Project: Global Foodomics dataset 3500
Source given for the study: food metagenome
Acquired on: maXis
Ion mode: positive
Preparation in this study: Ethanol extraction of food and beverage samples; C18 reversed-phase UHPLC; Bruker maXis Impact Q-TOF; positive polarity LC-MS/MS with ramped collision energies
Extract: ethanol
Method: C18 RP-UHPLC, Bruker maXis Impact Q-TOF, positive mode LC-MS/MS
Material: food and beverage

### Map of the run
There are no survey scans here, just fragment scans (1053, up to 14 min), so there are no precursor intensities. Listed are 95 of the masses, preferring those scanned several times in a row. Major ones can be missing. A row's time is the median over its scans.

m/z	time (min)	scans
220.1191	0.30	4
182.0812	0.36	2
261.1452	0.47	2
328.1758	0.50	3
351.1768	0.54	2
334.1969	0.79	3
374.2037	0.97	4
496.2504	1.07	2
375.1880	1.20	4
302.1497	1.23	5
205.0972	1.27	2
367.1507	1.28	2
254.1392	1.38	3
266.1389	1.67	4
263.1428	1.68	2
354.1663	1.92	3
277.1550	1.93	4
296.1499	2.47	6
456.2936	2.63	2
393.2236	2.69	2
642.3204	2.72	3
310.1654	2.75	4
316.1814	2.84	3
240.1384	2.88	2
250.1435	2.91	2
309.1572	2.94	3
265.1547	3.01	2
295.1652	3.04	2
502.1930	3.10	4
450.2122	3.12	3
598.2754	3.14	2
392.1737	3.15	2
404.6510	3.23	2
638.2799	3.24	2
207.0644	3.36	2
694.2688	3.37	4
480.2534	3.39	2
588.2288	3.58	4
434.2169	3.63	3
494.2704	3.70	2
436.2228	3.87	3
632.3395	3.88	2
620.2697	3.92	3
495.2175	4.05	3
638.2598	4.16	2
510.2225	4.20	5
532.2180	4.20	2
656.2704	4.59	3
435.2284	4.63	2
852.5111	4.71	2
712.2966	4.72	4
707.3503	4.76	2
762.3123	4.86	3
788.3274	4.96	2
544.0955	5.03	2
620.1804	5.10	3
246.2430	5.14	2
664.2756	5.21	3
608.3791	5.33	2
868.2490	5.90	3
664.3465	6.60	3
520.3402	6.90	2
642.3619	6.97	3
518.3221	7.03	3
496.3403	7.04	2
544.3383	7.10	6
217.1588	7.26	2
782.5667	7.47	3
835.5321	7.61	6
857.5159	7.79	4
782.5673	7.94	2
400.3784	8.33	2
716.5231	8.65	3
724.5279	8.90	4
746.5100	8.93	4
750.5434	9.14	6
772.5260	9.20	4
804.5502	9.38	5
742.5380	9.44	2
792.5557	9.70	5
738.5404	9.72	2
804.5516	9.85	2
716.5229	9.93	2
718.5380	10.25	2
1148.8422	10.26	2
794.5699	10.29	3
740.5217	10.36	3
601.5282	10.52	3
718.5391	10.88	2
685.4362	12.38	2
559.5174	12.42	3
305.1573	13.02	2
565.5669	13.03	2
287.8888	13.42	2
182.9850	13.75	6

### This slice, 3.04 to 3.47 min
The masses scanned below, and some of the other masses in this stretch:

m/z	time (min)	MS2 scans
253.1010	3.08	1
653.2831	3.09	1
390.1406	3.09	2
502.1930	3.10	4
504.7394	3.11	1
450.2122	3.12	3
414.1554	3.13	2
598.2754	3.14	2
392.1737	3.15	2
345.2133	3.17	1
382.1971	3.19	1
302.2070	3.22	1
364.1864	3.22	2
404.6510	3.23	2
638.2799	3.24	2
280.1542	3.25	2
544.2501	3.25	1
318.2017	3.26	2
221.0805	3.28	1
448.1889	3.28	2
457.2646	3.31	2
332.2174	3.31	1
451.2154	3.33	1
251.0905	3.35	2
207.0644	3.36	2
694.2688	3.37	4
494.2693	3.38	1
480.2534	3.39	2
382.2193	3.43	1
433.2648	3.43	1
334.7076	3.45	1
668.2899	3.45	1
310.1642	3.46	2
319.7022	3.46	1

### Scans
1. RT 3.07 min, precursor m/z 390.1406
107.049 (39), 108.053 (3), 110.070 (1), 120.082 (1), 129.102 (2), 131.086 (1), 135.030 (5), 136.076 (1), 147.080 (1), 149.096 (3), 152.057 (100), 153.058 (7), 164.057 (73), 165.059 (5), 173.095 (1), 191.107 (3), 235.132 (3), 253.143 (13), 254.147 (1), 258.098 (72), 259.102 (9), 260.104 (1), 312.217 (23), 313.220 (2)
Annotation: Tentatively O=c1[nH]c(NCc2ccc(O)cc2)nc2c1ncn2C1OC(CO)C(O)C1O (C17H19N5O6, [M+H]+). Confidence 0.68.
Peaks: 107.049 = C7H7O+ | 135.030 = C5H3N4O+ | 152.057 = C5H6N5O+ | 164.057 = C6H6N5O+ | 258.098 = C12H12N5O2+ loss of C5H8O4
Candidates for C17H19N5O6 [M+H]+, with the chance of each: 0.68 O=c1[nH]c(NCc2ccc(O)cc2)nc2c1ncn2C1OC(CO)C(O)C1O | 0.32 not listed

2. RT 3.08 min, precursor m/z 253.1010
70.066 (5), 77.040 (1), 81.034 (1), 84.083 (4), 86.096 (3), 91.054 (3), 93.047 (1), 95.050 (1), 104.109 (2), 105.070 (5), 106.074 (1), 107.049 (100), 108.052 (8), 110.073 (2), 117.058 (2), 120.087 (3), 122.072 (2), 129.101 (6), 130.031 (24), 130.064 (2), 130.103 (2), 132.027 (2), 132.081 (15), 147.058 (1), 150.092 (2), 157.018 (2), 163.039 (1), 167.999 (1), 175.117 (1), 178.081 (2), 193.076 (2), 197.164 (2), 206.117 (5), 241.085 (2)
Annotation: Best ion formula, uncertain: C12H17N2O2S+. A better scan would help confirm this. Confidence 0.71.
Peaks: 70.066 = C4H8N+ loss of C8H9NO2S | 105.070 = C8H9+ loss of C4H8N2O2S | 107.049 = C7H7O+ loss of C5H10N2OS | 130.031 = C5H8NOS+ loss of C7H9NO | 132.081 = C9H10N+ loss of C3H7NO2S | 206.117 = C12H16NO2+ loss of HNS

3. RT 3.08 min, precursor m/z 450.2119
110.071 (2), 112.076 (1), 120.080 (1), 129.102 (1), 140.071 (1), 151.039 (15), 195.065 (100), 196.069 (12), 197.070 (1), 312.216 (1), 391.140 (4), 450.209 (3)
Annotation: Likely formula C23H32NO8 ([M]+, ion C23H32NO8+). Confidence 0.85. Likely class: Benzene and substituted derivatives.
Peaks: 151.039 = C8H7O3+ | 195.065 = C10H11O4+ | 450.209 = C23H32NO8+ (precursor)
Candidates for C23H32NO8 [M]+, with the chance of each: 0.20 COc1cc(C(O)C(CO)Oc2ccc(C(=O)OCC[N+](C)(C)C)cc2OC)ccc1O (in silico) | 0.80 not listed

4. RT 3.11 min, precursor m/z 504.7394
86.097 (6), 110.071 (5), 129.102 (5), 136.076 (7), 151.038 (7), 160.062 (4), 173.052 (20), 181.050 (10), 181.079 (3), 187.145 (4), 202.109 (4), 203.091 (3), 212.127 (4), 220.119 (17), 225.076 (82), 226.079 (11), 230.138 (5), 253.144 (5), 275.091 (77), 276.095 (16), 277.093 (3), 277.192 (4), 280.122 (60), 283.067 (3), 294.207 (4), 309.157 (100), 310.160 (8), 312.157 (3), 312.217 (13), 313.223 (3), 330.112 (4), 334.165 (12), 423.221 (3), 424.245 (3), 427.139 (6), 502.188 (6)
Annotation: Low-mass fragments fit 136.076 C8H10NO+, 86.097 C5H12N+.

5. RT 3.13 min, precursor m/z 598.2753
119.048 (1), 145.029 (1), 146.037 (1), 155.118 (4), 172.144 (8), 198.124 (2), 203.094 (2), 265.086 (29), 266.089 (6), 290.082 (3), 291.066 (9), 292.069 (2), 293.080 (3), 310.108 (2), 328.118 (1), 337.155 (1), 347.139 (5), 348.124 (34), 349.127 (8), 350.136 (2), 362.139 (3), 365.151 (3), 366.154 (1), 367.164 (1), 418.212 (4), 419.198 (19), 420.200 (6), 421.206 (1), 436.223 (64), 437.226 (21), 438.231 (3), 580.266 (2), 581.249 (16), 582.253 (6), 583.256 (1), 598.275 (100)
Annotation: Likely formula C31H39N3O9 ([M+H]+, ion C31H40N3O9+). Confidence 0.96. Likely class: Organooxygen compounds.
Peaks: 155.118 = C8H15N2O+ | 172.144 = C8H18N3O+ | 265.086 = C17H13O3+ | 290.082 = C18H12NO3+ | 291.066 = C18H11O4+ | 293.080 = C18H13O4+ | 347.139 = C21H19N2O3+ | 348.124 = C21H18NO4+ | 362.139 = C22H20NO4+ | 365.151 = C21H21N2O4+ | 418.212 = C25H28N3O3+ loss of C6H12O6 | 419.198 = C25H27N2O4+ loss of C6H13NO5 | 436.223 = C25H30N3O4+ loss of C6H10O5 | 581.249 = C31H37N2O9+ loss of NH3 | 598.275 = C31H40N3O9+ (precursor)
Candidates for C31H39N3O9 [M+H]+, with the chance of each: 0.46 O=C1C=Cc2ccc(OC3OC(CO)C(O)C(O)C3O)c(c2)Oc2ccc(cc2)C=CC(=O)NCCCNCCCCN1 | 0.06 O=C1C=Cc2ccc(cc2)Oc2cc(ccc2OC2OC(CO)C(O)C(O)C2O)C=CC(=O)NCCCNCCCCN1 (in silico) | 0.48 not listed

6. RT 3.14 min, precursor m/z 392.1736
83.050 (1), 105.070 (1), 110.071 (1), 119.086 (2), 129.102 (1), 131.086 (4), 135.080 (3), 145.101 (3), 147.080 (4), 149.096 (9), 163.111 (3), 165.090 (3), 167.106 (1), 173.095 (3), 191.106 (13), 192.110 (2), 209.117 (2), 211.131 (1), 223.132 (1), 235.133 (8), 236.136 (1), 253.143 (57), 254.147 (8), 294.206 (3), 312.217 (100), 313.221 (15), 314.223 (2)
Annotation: Losses from the precursor: SO3 to 312.217. Low-mass fragments fit 149.096 C10H13O+. Tentative formulas, best first: C17H30NO7S+, score 0.23.

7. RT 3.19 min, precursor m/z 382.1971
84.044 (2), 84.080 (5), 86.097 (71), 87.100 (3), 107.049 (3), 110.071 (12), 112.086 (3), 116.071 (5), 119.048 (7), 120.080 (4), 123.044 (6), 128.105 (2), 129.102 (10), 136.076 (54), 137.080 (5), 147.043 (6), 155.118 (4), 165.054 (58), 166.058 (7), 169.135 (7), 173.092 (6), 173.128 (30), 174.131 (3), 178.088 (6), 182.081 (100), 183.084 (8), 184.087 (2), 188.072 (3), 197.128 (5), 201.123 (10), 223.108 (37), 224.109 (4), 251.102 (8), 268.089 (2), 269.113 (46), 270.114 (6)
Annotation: Likely formula C18H27N3O6 ([M+H]+, ion C18H28N3O6+). Confidence 0.99. Likely class: Polypeptides.
Peaks: 84.080 = C5H10N+ | 86.097 = C5H12N+ | 110.071 = C5H8N3+ | 116.071 = C5H10NO2+ | 120.080 = C8H10N+ | 123.044 = C7H7O2+ | 129.102 = C6H13N2O+ | 136.076 = C8H10NO+ | 147.043 = C9H7O2+ | 165.054 = C9H9O3+ | 173.092 = C7H13N2O3+ | 173.128 = C8H17N2O2+ | 182.081 = C9H12NO3+ | 197.128 = C10H17N2O2+ loss of C8H11NO4 | 201.123 = C9H17N2O3+ loss of C9H11NO3 | 223.108 = C11H15N2O3+ loss of C7H13NO3 | 251.102 = C12H15N2O4+ loss of C6H13NO2 | 269.113 = C12H17N2O5+ loss of C6H11NO
Candidates for C18H27N3O6 [M+H]+, with the chance of each: 0.14 Leu-Ser-Tyr, CC(C)CC(N)C(=O)NC(CO)C(=O)NC(Cc1ccc(O)cc1)C(=O)O | 0.08 Ile-Ser-Tyr, CCC(C)C(N)C(=O)NC(CO)C(=O)NC(Cc1ccc(O)cc1)C(=O)O | 0.78 not listed

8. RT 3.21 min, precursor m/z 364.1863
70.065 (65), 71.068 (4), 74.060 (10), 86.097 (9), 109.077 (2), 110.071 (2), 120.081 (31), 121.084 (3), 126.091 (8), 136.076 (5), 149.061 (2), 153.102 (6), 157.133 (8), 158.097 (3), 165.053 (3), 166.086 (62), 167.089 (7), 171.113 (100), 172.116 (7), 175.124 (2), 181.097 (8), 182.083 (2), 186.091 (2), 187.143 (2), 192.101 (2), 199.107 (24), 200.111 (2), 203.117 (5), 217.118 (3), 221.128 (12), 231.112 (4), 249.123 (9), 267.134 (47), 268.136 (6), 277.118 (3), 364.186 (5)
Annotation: Tentatively Pro-Thr-Phe, CC(O)C(NC(=O)C1CCCN1)C(=O)NC(Cc1ccccc1)C(=O)O or a related isomer (C18H25N3O5, [M+H]+). Confidence 0.51.
Peaks: 70.065 = C4H8N+ | 74.060 = C3H8NO+ | 86.097 = C5H12N+ | 120.081 = C8H10N+ | 126.091 = C7H12NO+ | 136.076 = C8H10NO+ | 153.102 = C8H13N2O+ | 157.133 = C8H17N2O+ | 166.086 = C9H12NO2+ loss of C9H14N2O3 | 171.113 = C8H15N2O2+ loss of C10H11NO3 | 181.097 = C9H13N2O2+ loss of C9H13NO3 | 199.107 = C9H15N2O3+ loss of C9H11NO2 | 203.117 = C12H15N2O+ loss of C6H11NO4 | 221.128 = C12H17N2O2+ loss of C6H9NO3 | 249.123 = C13H17N2O3+ loss of C5H9NO2 | 267.134 = C13H19N2O4+ loss of C5H7NO | 364.186 = C18H26N3O5+ (precursor)
Candidates for C18H25N3O5 [M+H]+, with the chance of each: 0.36 Pro-Thr-Phe, CC(O)C(NC(=O)C1CCCN1)C(=O)NC(Cc1ccccc1)C(=O)O | 0.64 not listed

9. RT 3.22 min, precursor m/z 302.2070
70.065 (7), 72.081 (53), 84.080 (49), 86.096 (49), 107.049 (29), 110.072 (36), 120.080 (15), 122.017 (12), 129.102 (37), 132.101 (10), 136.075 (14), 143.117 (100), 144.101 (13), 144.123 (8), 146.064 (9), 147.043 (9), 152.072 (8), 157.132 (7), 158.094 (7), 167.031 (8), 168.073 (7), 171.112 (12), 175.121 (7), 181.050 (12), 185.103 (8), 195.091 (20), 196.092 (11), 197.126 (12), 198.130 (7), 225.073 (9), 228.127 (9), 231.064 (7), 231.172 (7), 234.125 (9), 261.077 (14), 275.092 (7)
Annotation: Likely formula C14H27N3O4 ([M+H]+, ion C14H28N3O4+). A better scan would help confirm this. Confidence 0.76.
Peaks: 70.065 = C4H8N+ | 72.081 = C4H10N+ | 84.080 = C5H10N+ | 86.096 = C5H12N+ | 107.049 = C7H7O+ | 110.072 = C5H8N3+ loss of C9H20O4 | 120.080 = C8H10N+ | 129.102 = C6H13N2O+ loss of C8H15NO3 | 132.101 = C6H14NO2+ loss of C8H14N2O2 | 136.075 = C8H10NO+ | 143.117 = C7H15N2O+ loss of C7H13NO3 | 144.101 = C7H14NO2+ loss of C7H14N2O2 | 171.112 = C8H15N2O2+ loss of C6H13NO2

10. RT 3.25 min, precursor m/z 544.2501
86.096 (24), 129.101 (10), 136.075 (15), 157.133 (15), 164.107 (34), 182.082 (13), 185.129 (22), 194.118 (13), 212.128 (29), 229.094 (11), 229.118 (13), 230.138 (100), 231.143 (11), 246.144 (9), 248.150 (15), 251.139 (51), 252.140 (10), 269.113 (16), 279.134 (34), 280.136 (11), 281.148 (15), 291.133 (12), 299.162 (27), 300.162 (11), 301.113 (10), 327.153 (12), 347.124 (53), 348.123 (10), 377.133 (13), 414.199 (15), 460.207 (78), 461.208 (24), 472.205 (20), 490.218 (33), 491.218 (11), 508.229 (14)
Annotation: Losses from the precursor: 2 H2O to 508.229, 3 H2O to 490.218. Low-mass fragments fit 86.096 C5H12N+. Often a marker: 86.096 (leucine or isoleucine immonium); isomers are possible.

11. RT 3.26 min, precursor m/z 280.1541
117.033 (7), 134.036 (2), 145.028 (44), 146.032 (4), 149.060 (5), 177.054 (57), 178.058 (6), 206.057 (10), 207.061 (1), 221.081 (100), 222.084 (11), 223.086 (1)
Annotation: [M]+ of C15H22NO4, probably Feruloylcholine, COc1cc(C=CC(=O)OCC[N+](C)(C)C)ccc1O. Confidence 0.77. Likely class: Cinnamic acids and derivatives.
Peaks: 117.033 = C8H5O+ loss of C7H17NO3 | 145.028 = C9H5O2+ | 149.060 = C9H9O2+ (piece *C=Cc1ccc(O)c(OC)c1) | 177.054 = C10H9O3+ feruloyl acylium | 206.057 = C11H10O4+• | 221.081 = C12H13O4+ (piece *CCOC(=O)C=Cc1ccc(O)c(OC)c1)
Candidates for C15H22NO4 [M]+, with the chance of each: 0.77 Feruloylcholine, COc1cc(C=CC(=O)OCC[N+](C)(C)C)ccc1O | 0.05 COc1ccc(C=CC(=O)OCC[N+](C)(C)C)cc1O | 0.18 not listed

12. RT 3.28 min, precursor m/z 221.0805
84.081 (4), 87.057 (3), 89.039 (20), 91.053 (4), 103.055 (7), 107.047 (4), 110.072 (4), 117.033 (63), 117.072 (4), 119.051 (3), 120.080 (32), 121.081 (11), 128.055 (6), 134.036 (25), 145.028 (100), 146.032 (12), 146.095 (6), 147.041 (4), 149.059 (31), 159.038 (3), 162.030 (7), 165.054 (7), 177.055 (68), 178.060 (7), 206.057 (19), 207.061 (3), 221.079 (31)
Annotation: Losses from the precursor: C5H8O4 to 89.039. Low-mass fragments fit 89.039 C7H5+.

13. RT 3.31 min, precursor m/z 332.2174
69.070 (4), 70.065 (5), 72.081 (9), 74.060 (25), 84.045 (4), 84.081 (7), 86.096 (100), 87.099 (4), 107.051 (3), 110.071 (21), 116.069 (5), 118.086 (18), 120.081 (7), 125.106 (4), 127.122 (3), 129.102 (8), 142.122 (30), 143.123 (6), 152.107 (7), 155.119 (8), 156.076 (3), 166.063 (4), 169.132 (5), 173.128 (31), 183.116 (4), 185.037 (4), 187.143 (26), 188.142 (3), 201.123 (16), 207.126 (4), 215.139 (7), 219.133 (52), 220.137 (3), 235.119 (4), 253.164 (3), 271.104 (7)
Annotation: Best ion formula, uncertain: C15H30N3O5+. A better scan would help confirm this. Confidence 0.71.
Peaks: 70.065 = C4H8N+ | 72.081 = C4H10N+ | 74.060 = C3H8NO+ | 84.045 = C4H6NO+ | 84.081 = C5H10N+ | 86.096 = C5H12N+ | 110.071 = C5H8N3+ | 118.086 = C5H12NO2+ | 120.081 = C8H10N+ | 129.102 = C6H13N2O+ | 142.122 = C8H16NO+ loss of C7H14N2O4 | 152.107 = C9H14NO+ loss of C6H16N2O4 | 155.119 = C8H15N2O+ loss of C7H15NO4 | 173.128 = C8H17N2O2+ loss of C7H13NO3 | 187.143 = C9H19N2O2+ loss of C6H11NO3 | 201.123 = C9H17N2O3+ loss of C6H13NO2 | 215.139 = C10H19N2O3+ loss of C5H11NO2 | 219.133 = C9H19N2O4+ loss of C6H11NO
Candidates for C15H29N3O5 [M+H]+, with the chance of each: 0.12 Thr-Val-Ile, CCC(C)C(NC(=O)C(NC(=O)C(N)C(C)O)C(C)C)C(=O)O | 0.11 Thr-Val-Leu, CC(C)CC(NC(=O)C(NC(=O)C(N)C(C)O)C(C)C)C(=O)O | 0.77 not listed

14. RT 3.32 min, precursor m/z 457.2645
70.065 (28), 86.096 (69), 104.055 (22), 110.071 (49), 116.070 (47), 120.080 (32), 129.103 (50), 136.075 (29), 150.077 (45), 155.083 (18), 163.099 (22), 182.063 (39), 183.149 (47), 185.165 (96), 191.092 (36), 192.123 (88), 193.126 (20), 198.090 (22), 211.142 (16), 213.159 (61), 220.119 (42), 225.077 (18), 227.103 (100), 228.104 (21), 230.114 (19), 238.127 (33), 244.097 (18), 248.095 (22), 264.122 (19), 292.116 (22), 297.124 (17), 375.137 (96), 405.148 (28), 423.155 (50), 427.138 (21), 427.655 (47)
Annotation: Likely formula C21H36N4O7 ([M+H]+, ion C21H37N4O7+). A better scan would help confirm this. Confidence 0.92.
Peaks: 70.065 = C4H8N+ | 86.096 = C5H12N+ | 110.071 = C5H8N3+ | 116.070 = C5H10NO2+ | 120.080 = C8H10N+ | 129.103 = C6H13N2O+ | 136.075 = C8H10NO+ | 163.099 = C8H11N4+ | 183.149 = C10H19N2O+ | 185.165 = C10H21N2O+ | 192.123 = C8H18NO4+ | 198.090 = C11H10N4+• | 227.103 = C10H15N2O4+ | 230.114 = C9H16N3O4+ | 244.097 = C14H14NO3+ | 248.095 = C16H12N2O+• | 264.122 = C12H16N4O3+•
Candidates for C21H36N4O7 [M+H]+, with the chance of each: 0.08 CC(C)CC(NC(=O)C(N)C(C)C)C(=O)NC(CCC(=O)O)C(=O)N1CCCC1C(=O)O (in silico) | 0.04 CCC(C)C(NC(=O)C(N)C(C)C)C(=O)NC(CCC(=O)O)C(=O)N1CCCC1C(=O)O (in silico) | 0.88 not listed

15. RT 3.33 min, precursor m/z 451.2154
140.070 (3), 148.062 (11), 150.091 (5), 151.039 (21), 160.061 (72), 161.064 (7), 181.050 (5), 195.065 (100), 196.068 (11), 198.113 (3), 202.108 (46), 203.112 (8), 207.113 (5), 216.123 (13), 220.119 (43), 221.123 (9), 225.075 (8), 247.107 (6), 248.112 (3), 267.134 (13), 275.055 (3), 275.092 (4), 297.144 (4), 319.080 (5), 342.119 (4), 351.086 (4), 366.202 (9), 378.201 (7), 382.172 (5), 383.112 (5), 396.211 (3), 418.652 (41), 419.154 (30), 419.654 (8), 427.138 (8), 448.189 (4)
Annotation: Low-mass fragments fit 160.061 C7H6N5+, 148.062 C6H6N5+.

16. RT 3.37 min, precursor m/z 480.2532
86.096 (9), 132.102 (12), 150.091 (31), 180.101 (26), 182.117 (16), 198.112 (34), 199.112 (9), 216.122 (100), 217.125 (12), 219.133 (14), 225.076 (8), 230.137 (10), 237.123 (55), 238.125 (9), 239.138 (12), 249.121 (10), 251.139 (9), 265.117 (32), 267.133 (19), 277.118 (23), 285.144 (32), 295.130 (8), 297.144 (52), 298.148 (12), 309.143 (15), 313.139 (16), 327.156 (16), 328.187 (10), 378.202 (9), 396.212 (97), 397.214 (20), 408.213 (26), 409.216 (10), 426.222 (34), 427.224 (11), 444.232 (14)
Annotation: Losses from the precursor: 2 H2O to 444.232, 3 H2O to 426.222. Low-mass fragments fit 150.091 C9H12NO+, 132.102 C6H14NO2+.

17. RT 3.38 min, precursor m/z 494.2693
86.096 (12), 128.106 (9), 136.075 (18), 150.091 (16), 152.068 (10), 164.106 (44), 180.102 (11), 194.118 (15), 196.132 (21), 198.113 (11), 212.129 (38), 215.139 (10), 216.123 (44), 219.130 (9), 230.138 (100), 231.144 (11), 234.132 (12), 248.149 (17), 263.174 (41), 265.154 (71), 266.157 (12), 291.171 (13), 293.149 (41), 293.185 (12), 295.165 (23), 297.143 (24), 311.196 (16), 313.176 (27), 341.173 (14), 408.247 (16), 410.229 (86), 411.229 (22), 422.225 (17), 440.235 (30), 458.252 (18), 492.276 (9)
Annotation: Low-mass fragments fit 86.096 C5H12N+.

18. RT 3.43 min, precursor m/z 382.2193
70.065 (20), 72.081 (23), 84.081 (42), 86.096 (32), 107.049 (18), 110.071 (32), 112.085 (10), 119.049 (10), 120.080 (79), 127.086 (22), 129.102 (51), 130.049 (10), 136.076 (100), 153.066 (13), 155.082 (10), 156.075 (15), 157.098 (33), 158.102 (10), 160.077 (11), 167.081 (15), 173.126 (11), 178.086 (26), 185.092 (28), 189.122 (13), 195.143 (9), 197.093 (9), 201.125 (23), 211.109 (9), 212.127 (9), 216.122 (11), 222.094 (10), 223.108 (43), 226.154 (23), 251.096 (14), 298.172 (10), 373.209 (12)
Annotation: Low-mass fragments fit 157.098 C7H13N2O2+, 153.066 C7H9N2O2+, 136.076 C8H10NO+, 129.102 C6H13N2O+, 86.096 C5H12N+, 84.081 C5H10N+, 70.065 C4H8N+. Often a marker: 136.076 (tyrosine immonium), 86.096 (leucine or isoleucine immonium), 84.081 (lysine or pipecolate immonium); isomers are possible.

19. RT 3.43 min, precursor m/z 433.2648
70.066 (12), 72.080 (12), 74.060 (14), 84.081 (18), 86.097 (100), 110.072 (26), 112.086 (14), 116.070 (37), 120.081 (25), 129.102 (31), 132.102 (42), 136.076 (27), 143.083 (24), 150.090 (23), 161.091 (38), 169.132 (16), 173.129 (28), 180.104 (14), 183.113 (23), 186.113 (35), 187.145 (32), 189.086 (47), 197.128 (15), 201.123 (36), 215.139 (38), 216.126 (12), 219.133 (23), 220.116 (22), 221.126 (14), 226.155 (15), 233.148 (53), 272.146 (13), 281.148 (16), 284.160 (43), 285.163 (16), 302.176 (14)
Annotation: Low-mass fragments fit 173.129 C8H17N2O2+, 161.091 C6H13N2O3+, 136.076 C8H10NO+, 132.102 C6H14NO2+, 129.102 C6H13N2O+, 120.081 C8H10N+, 86.097 C5H12N+, 74.060 C3H8NO+, 72.080 C4H10N+, 70.066 C4H8N+. Often a marker: 136.076 (tyrosine immonium), 120.081 (phenylalanine immonium), 86.097 (leucine or isoleucine immonium); isomers are possible.

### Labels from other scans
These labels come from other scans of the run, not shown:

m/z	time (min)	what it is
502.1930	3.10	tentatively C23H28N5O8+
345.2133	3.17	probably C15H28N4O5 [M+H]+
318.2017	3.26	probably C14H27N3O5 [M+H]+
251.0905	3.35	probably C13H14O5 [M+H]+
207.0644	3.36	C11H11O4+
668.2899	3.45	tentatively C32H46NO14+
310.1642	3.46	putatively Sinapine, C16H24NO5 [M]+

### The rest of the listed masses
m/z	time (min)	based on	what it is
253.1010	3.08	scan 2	tentatively C12H17N2O2S+
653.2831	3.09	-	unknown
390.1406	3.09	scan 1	tentatively O=c1[nH]c(NCc2ccc(O)cc2)nc2c1ncn2C1OC(CO)C(O)C1O, C17H19N5O6 [M+H]+
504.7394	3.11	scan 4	unknown
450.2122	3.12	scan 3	probably C23H32NO8 [M]+
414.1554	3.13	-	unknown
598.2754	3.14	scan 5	probably C31H39N3O9 [M+H]+
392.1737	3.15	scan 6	unknown
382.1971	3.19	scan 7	probably C18H27N3O6 [M+H]+
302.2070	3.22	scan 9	probably C14H27N3O4 [M+H]+
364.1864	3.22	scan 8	tentatively Pro-Thr-Phe or an isomer, C18H25N3O5 [M+H]+
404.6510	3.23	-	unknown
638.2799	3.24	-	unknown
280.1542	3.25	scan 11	likely Feruloylcholine, C15H22NO4 [M]+
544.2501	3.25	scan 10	unknown
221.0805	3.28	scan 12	unknown
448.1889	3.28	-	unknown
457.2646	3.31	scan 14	probably C21H36N4O7 [M+H]+
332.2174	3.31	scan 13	tentatively C15H30N3O5+
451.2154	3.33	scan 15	unknown
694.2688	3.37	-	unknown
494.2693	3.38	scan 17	unknown
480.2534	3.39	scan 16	unknown
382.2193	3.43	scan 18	unknown
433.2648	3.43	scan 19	unknown
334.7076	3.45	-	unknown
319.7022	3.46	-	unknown